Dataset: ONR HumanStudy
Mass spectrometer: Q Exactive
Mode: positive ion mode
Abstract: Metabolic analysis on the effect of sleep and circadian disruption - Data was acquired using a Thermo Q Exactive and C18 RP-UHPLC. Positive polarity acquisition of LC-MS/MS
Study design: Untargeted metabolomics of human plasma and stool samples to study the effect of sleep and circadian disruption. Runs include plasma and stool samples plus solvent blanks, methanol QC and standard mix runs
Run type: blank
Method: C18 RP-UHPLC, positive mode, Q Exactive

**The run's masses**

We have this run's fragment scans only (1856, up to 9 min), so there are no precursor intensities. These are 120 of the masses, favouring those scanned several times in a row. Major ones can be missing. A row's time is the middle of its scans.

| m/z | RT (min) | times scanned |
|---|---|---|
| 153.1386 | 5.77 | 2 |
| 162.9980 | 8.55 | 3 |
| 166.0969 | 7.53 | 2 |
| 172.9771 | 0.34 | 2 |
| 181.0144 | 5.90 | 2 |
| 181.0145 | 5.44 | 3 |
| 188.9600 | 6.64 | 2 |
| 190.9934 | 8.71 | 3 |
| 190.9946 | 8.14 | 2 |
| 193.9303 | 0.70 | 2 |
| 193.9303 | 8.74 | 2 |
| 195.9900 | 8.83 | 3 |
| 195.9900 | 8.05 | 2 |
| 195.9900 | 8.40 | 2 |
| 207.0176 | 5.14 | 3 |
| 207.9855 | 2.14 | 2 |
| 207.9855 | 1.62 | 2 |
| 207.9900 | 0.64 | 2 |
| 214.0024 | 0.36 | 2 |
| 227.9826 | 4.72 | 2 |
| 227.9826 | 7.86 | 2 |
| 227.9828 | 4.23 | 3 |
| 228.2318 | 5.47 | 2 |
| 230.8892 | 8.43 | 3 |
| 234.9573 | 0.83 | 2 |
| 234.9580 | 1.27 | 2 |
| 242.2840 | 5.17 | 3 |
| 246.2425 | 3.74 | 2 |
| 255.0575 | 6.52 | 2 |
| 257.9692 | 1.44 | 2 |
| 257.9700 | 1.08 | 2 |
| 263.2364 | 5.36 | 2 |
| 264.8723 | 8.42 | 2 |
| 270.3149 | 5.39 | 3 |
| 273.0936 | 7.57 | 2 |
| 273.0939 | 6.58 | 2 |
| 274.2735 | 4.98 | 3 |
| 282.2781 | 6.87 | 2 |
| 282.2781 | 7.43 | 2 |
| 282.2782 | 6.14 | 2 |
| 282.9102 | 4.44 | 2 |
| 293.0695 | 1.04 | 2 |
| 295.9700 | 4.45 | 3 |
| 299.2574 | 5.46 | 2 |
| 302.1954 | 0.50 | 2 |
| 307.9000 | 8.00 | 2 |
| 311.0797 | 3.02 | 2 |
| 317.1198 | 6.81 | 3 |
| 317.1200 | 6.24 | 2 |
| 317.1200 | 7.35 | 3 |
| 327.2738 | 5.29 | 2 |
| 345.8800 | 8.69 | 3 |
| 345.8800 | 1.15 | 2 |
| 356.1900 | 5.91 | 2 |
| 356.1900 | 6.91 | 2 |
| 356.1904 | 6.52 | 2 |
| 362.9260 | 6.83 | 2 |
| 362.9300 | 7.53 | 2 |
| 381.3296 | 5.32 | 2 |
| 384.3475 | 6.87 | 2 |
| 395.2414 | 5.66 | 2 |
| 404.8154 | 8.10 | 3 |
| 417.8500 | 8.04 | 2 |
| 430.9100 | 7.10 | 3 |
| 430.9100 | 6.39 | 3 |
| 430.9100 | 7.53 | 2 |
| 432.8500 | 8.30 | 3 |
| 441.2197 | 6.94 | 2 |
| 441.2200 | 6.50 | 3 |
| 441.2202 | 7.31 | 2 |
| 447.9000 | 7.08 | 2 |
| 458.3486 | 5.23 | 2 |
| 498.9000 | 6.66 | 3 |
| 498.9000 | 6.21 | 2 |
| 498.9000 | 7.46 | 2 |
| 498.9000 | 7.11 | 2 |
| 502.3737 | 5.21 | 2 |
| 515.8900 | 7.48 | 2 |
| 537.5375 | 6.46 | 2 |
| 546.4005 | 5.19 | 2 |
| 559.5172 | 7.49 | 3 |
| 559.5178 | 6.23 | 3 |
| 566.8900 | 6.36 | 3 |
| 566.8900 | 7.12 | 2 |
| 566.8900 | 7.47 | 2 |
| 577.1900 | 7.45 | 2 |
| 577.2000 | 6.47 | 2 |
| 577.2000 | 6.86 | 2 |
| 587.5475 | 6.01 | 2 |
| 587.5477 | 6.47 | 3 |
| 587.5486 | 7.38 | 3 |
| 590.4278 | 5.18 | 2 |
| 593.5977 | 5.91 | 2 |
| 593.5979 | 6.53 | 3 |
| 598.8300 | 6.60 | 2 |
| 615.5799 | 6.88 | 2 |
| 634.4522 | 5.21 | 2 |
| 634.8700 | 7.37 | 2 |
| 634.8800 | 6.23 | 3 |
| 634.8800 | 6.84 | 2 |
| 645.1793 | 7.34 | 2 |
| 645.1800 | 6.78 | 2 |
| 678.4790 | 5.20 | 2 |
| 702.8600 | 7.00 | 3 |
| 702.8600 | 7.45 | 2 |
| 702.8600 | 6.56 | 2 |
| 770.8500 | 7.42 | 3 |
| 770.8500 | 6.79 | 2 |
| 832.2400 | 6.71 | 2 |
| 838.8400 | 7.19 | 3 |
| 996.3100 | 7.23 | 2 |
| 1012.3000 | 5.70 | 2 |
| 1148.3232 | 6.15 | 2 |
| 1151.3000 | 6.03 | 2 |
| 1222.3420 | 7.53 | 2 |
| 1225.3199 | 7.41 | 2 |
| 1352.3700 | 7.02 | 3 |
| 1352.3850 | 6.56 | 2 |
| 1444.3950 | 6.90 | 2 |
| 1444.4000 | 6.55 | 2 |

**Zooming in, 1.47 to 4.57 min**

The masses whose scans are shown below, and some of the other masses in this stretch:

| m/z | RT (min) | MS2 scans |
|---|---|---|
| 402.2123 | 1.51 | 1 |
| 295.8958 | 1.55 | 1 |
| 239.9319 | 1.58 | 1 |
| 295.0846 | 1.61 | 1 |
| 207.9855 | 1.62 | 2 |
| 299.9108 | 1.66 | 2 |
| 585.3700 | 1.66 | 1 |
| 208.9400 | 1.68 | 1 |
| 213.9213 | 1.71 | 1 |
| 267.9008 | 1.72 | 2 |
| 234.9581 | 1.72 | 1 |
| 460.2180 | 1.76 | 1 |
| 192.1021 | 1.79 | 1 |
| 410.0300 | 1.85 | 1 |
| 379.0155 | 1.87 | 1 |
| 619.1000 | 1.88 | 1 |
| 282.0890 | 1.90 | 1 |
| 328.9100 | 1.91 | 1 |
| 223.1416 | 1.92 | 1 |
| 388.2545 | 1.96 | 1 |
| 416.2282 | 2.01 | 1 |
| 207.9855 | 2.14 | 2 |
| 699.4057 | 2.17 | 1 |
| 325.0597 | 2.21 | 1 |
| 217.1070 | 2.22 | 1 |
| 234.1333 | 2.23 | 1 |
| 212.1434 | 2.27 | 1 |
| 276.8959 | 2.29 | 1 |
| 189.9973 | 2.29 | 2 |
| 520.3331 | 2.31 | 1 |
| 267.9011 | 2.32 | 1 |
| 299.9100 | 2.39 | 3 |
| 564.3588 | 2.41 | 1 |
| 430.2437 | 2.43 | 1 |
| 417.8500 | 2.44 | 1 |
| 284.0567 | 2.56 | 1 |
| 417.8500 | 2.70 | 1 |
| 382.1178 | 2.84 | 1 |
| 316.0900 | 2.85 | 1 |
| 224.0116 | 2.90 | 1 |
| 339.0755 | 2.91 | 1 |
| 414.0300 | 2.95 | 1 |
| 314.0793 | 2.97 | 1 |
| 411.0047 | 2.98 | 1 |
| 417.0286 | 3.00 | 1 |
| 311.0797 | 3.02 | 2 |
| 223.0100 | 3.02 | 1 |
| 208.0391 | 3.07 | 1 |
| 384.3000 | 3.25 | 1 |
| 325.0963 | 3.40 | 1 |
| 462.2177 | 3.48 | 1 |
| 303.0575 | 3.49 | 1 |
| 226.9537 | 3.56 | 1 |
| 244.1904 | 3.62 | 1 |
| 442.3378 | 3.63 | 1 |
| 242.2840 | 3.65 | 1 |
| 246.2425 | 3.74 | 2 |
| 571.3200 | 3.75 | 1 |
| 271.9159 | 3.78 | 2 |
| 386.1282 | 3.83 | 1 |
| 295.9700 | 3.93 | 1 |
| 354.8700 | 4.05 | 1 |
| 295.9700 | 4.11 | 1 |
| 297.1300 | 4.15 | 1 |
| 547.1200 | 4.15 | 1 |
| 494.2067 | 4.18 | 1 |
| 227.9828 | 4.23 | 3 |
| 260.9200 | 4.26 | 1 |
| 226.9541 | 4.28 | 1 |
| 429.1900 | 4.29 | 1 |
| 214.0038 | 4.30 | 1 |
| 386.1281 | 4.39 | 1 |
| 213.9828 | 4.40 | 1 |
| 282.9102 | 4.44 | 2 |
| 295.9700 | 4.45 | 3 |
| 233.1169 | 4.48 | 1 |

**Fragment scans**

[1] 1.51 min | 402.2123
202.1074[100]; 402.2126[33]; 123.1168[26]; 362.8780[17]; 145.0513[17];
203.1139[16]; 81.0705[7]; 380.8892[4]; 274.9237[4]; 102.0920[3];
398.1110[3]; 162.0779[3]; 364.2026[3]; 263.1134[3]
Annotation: Ion C19H32NO8+, likely [M+H]+ of C19H31NO8; structure open. Likely class: Carboxylic acids and derivatives.
Chance of each structure for C19H31NO8 [M+H]+: CC1(C)CC(OC(=O)CCC(=O)O)CC(C)(C)N1CCOC(=O)CCC(=O)O (in silico): 0.22; other: 0.78
Peaks: m/z 81.0705 C6H9+; m/z 123.1168 C9H15+; m/z 145.0513 C9H7NO+•; m/z 202.1074 C9H16NO4+; m/z 402.2126 C19H32NO8+ precursor

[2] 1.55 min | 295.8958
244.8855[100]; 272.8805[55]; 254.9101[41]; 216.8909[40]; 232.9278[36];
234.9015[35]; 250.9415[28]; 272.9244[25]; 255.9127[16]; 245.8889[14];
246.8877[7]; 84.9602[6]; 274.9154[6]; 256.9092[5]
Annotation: Likely inorganic or metal-containing ion.

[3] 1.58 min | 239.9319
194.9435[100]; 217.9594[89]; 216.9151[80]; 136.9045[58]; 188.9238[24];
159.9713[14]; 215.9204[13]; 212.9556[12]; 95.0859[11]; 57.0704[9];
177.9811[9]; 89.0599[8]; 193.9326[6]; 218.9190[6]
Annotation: Likely inorganic or metal-containing ion.

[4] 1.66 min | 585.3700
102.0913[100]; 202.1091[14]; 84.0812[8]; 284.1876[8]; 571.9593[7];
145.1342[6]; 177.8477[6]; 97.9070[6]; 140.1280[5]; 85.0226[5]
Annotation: Best ion formula, uncertain: C30H53N2O9+.
Chance of each structure for C30H52N2O9 [M+H]+: CC1(C)CC(OC(=O)CCC(=O)OC2CC(C)(C)N(CCOC(=O)CCC(=O)O)C(C)(C)C2)CC(C)(C)N1CCO (in silico): 0.10; other: 0.90
Peaks: m/z 84.0812 C5H10N+; m/z 102.0913 C5H12NO+; m/z 145.1342 C7H17N2O+; m/z 202.1091 C12H14N2O+•

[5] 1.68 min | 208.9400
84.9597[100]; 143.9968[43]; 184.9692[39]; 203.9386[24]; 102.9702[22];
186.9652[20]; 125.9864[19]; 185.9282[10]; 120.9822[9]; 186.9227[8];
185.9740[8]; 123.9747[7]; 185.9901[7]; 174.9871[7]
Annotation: Likely inorganic or metal-containing ion. This scan alone may not settle the call.

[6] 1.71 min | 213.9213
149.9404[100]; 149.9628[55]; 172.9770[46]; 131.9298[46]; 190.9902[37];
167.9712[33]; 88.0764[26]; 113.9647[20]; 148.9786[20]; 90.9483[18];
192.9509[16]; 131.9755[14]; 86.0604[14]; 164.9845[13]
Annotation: Likely inorganic or metal-containing ion.

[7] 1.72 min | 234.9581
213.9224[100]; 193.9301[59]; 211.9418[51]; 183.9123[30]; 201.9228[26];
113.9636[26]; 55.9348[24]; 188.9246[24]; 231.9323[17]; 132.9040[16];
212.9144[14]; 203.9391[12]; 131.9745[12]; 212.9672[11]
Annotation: Likely inorganic or metal-containing ion.

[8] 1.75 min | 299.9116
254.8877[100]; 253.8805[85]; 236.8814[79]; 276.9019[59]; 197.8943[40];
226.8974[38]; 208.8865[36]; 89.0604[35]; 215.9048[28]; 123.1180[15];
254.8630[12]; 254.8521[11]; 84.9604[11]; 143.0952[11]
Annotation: Likely inorganic or metal-containing ion.

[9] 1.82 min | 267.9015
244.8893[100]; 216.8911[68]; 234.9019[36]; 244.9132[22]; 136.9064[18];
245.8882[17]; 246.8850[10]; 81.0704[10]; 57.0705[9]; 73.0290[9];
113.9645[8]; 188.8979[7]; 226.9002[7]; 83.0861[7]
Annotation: Likely inorganic or metal-containing ion.

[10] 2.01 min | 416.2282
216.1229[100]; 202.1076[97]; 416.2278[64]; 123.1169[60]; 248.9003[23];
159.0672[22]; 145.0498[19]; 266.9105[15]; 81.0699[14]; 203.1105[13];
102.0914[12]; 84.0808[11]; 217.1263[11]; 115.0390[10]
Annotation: Ion C20H34NO8+, likely [M+H]+ of C20H33NO8; structure open.
Peaks: m/z 81.0699 C6H9+; m/z 84.0808 C5H10N+; m/z 102.0914 C5H12NO+; m/z 115.0390 C5H7O3+; m/z 123.1169 C9H15+; m/z 145.0498 C6H9O4+; m/z 159.0672 C10H9NO+•; m/z 202.1076 C9H16NO4+; m/z 216.1229 C10H18NO4+; m/z 416.2278 C20H34NO8+ precursor

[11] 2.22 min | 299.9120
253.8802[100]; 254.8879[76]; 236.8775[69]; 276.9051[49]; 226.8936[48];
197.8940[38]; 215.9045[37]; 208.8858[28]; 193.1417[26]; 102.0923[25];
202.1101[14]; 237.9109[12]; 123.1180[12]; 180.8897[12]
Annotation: No confident formula. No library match.

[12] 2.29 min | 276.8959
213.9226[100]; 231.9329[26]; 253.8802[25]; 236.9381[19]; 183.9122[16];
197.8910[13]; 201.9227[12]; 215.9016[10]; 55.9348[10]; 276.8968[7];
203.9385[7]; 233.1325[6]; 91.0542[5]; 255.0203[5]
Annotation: Likely inorganic or metal-containing ion.

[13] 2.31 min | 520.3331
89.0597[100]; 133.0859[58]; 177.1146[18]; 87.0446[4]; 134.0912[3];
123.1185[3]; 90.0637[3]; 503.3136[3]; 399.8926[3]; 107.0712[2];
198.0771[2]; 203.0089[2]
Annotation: Neutral formula C22H46O12 ([M+NH4]+); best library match undecaethylene glycol, SMILES OCCOCCOCCOCCOCCOCCOCCOCCOCCOCCOCCO. Class: Organooxygen compounds.
Peaks: m/z 87.0446 C4H7O2+; m/z 89.0597 C4H9O2+; m/z 133.0859 C6H13O3+; m/z 177.1146 C11H15NO+•

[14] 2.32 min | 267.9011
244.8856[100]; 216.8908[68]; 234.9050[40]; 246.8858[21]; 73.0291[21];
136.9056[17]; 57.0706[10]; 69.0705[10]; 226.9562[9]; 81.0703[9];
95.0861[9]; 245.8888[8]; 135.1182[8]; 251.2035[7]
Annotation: Likely inorganic or metal-containing ion.

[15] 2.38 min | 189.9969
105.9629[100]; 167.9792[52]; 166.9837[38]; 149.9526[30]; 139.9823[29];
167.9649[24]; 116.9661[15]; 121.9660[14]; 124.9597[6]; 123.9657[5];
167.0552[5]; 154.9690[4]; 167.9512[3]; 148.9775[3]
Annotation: Likely inorganic or metal-containing ion.

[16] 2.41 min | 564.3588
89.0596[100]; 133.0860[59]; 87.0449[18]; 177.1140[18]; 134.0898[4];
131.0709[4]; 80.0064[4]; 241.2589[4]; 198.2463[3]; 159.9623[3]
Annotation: Tentative: dodecaethylene glycol (C24H50O13, [M+NH4]+), OCCOCCOCCOCCOCCOCCOCCOCCOCCOCCOCCOCCO, or a close isomer.
Peaks: m/z 87.0449 C4H7O2+; m/z 89.0596 C4H9O2+; m/z 131.0709 C6H11O3+; m/z 133.0860 C6H13O3+; m/z 177.1140 C11H15NO+•

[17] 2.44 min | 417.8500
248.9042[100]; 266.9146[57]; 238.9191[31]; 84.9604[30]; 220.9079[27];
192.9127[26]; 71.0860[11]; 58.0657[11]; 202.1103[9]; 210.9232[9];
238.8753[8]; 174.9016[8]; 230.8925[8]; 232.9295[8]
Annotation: Likely inorganic or metal-containing ion.

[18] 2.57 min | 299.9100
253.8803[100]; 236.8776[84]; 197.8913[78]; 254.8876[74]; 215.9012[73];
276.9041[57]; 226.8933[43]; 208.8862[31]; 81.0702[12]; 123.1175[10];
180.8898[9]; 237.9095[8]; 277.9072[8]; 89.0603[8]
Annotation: Likely inorganic or metal-containing ion.

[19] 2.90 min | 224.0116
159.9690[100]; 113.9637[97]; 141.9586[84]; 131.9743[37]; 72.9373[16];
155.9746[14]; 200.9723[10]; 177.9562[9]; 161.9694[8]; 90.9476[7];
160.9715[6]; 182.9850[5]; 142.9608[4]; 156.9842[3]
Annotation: Likely inorganic or metal-containing ion.

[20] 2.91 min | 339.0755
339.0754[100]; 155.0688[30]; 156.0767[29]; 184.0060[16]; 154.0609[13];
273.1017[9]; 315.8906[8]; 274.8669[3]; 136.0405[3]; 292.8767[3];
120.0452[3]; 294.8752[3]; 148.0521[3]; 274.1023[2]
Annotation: Ion C13H15N4O5S+, likely [M+H]+ of C13H14N4O5S; structure open. Likely class: Benzene and substituted derivatives.
Chance of each structure for C13H14N4O5S [M+H]+: COc1cc(NS(=O)(=O)c2ccc(NC=O)cc2)nc(OC)n1: 0.49; COc1cc(OC)nc(NS(=O)(=O)c2ccc(NC=O)cc2)n1 (in silico): 0.06; other: 0.45
Peaks: m/z 120.0452 C7H6NO+; m/z 136.0405 C7H6NO2+; m/z 154.0609 C6H8N3O2+; m/z 155.0688 C6H9N3O2+•; m/z 156.0767 C6H10N3O2+; m/z 184.0060 C7H6NO3S+; m/z 339.0754 C13H15N4O5S+ precursor

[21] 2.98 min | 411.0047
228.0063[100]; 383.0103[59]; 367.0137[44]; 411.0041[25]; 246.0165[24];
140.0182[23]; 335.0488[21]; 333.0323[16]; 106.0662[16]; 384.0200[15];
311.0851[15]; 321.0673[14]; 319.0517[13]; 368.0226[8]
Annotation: Neutral losses: CO to 383.0103, CO2 to 367.0137. No confident formula. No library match.

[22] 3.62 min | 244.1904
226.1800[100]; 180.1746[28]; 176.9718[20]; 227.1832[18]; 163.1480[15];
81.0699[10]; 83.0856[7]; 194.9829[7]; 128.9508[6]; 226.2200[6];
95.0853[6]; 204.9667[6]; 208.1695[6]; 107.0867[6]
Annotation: The ion is C13H26NO3+.
Peaks: m/z 81.0699 C6H9+; m/z 83.0856 C6H11+; m/z 95.0853 C7H11+; m/z 107.0867 C8H11+; m/z 163.1480 C12H19+; m/z 180.1746 C12H22N+; m/z 208.1695 C13H22NO+; m/z 226.1800 C13H24NO2+

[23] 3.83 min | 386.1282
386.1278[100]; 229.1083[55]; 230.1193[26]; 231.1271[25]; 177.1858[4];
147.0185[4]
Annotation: Ion C18H20N5O3S+, likely [M+H]+ of C18H19N5O3S; structure open. Likely class: Benzene and substituted derivatives.
Chance of each structure for C18H19N5O3S [M+H]+: Nc1ccc(S(=O)(=O)Nc2nc3ccccc3nc2N2CCOCC2)cc1: 0.11; other: 0.89
Peaks: m/z 229.1083 C12H13N4O+; m/z 231.1271 C14H17NO2+•; m/z 386.1278 C18H20N5O3S+ precursor

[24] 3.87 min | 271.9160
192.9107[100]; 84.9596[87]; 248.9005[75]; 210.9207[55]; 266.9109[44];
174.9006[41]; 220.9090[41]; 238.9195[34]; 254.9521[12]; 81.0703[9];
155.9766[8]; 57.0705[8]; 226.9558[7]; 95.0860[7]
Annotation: Likely inorganic or metal-containing ion.

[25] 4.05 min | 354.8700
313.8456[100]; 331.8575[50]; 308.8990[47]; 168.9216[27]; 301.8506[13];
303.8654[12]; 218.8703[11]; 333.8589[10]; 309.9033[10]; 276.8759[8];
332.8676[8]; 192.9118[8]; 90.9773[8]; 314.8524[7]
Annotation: Likely inorganic or metal-containing ion.

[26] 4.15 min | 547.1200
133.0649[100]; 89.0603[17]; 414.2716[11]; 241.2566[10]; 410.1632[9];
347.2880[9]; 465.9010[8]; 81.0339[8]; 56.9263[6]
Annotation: Formula candidates: C16H29N4O13P2+ 0.12. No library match.

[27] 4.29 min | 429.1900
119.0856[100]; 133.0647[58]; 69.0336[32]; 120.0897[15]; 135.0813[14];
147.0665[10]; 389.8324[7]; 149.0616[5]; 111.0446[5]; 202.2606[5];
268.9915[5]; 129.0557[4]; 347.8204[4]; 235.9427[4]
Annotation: The ion is C24H29O7+.
Peaks: m/z 69.0336 C4H5O+; m/z 111.0446 C6H7O2+; m/z 119.0856 C9H11+; m/z 129.0557 C6H9O3+; m/z 133.0647 C9H9O+; m/z 135.0813 C9H11O+

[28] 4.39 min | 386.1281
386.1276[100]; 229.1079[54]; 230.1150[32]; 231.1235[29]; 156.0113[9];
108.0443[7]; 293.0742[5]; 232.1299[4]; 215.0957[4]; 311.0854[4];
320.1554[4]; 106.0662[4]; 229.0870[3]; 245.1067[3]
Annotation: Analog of Sulfapyrazole (Cc1cc(NS(=O)(=O)c2ccc(N)cc2)n(-c2ccccc2)n1); mass difference +57.0215, +C2H3NO. That gives C18H19N5O3S ([M+H]+). The formula is firmer than the structure.
Peaks: m/z 106.0662 C7H8N+; m/z 108.0443 C6H6NO+; m/z 156.0113 C6H6NO2S+; m/z 215.0957 C8H15N4OS+; m/z 229.1079 C12H13N4O+; m/z 230.1150 C12H14N4O+•; m/z 231.1235 C12H15N4O+; m/z 293.0742 C17H13N2OS+; m/z 386.1276 C18H20N5O3S+ precursor

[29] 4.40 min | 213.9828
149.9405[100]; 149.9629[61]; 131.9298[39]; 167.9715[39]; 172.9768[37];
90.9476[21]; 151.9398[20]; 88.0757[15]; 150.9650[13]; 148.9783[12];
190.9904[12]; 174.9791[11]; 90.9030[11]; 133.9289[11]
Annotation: Likely inorganic or metal-containing ion.

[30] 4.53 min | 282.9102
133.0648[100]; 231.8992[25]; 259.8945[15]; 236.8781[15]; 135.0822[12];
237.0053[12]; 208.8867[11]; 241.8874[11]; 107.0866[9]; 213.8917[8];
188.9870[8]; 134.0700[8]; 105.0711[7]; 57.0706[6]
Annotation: Likely inorganic or metal-containing ion. This scan alone may not settle the call.

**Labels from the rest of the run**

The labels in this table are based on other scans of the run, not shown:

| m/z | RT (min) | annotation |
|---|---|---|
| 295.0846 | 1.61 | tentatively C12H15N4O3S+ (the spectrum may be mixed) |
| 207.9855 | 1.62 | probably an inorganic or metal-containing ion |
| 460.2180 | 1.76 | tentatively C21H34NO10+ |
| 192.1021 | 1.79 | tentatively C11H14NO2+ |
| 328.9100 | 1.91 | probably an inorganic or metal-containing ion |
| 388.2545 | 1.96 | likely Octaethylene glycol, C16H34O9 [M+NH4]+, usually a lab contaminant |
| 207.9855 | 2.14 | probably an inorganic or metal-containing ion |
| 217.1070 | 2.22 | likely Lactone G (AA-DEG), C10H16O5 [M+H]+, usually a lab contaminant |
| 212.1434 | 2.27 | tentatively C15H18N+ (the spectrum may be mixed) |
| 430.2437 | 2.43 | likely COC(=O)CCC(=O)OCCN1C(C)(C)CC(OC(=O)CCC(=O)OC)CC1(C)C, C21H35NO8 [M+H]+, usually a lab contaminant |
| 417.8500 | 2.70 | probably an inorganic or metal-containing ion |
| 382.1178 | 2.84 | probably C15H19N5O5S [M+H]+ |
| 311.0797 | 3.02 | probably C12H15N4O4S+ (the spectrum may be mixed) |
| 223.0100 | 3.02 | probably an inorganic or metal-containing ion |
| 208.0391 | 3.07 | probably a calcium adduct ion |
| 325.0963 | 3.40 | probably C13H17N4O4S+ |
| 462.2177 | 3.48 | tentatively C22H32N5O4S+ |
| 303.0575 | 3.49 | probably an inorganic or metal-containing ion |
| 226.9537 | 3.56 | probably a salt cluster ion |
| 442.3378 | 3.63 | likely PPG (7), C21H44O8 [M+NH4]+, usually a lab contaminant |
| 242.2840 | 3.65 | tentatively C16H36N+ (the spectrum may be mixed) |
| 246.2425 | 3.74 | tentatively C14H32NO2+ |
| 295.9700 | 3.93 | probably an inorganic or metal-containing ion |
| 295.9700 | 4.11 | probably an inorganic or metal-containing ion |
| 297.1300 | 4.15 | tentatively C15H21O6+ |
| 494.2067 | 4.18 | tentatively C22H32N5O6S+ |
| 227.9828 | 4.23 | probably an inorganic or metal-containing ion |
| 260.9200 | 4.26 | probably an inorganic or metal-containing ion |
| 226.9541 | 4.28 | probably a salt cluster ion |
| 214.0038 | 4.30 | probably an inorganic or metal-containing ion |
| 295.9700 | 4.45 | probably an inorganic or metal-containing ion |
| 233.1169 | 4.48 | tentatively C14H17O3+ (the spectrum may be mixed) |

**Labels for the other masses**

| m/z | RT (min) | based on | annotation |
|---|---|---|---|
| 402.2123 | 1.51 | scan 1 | probably C19H31NO8 [M+H]+ |
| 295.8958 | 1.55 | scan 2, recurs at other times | probably an inorganic or metal-containing ion (perhaps background, or a peak's tail) |
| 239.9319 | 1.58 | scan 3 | probably an inorganic or metal-containing ion |
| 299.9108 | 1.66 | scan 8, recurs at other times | probably an inorganic or metal-containing ion (perhaps background, or a peak's tail) |
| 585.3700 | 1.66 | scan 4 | tentatively C30H53N2O9+ |
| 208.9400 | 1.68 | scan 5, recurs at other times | probably an inorganic or metal-containing ion (perhaps background, or a peak's tail) |
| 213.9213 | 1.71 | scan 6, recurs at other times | probably an inorganic or metal-containing ion (perhaps background, or a peak's tail) |
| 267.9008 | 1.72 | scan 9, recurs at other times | probably an inorganic or metal-containing ion (perhaps background, or a peak's tail) |
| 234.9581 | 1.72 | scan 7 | probably an inorganic or metal-containing ion |
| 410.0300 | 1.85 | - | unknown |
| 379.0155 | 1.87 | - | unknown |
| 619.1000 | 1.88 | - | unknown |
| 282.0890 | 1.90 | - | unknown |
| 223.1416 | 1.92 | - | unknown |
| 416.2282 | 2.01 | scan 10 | probably C20H33NO8 [M+H]+ |
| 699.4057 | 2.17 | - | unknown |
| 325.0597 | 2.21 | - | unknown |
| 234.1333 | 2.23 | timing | probably [M+NH4]+ of the molecule that gives 217.1070 (likely Lactone G (AA-DEG)), usually a lab contaminant |
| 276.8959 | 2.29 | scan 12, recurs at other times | probably an inorganic or metal-containing ion (perhaps background, or a peak's tail) |
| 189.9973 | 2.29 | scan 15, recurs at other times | probably an inorganic or metal-containing ion (perhaps background, or a peak's tail) |
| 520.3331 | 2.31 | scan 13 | putatively undecaethylene glycol, C22H46O12 [M+NH4]+, usually a lab contaminant |
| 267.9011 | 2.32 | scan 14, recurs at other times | probably an inorganic or metal-containing ion (perhaps background, or a peak's tail) |
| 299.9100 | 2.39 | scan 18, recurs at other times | probably an inorganic or metal-containing ion (perhaps background, or a peak's tail) |
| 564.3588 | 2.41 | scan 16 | tentatively dodecaethylene glycol or an isomer, C24H50O13 [M+NH4]+, usually a lab contaminant |
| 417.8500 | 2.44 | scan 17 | probably an inorganic or metal-containing ion |
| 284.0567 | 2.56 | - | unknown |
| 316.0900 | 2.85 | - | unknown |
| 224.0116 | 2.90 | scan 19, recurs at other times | probably an inorganic or metal-containing ion (perhaps background, or a peak's tail) |
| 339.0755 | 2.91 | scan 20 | probably C13H14N4O5S [M+H]+ |
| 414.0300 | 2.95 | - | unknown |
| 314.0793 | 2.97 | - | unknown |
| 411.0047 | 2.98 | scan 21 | unknown |
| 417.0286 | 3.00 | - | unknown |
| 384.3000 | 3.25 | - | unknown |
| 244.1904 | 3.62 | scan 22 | C13H26NO3+ |
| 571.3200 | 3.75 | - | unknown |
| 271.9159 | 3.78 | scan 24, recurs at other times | probably an inorganic or metal-containing ion (perhaps background, or a peak's tail) |
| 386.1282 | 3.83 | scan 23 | probably C18H19N5O3S [M+H]+ |
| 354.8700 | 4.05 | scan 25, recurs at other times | probably an inorganic or metal-containing ion (perhaps background, or a peak's tail) |
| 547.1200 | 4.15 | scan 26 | unknown |
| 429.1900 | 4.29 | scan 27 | C24H29O7+ |
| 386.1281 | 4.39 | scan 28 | probably C18H19N5O3S [M+H]+ |
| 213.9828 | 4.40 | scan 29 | probably an inorganic or metal-containing ion |
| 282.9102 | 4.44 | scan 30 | probably an inorganic or metal-containing ion |

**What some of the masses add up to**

- At 2.22 min, 2 masses probably come from one molecule, likely Lactone G (AA-DEG) (C10H16O5), usually a lab contaminant: 217.1070 [M+H]+ and 234.1333 [M+NH4]+.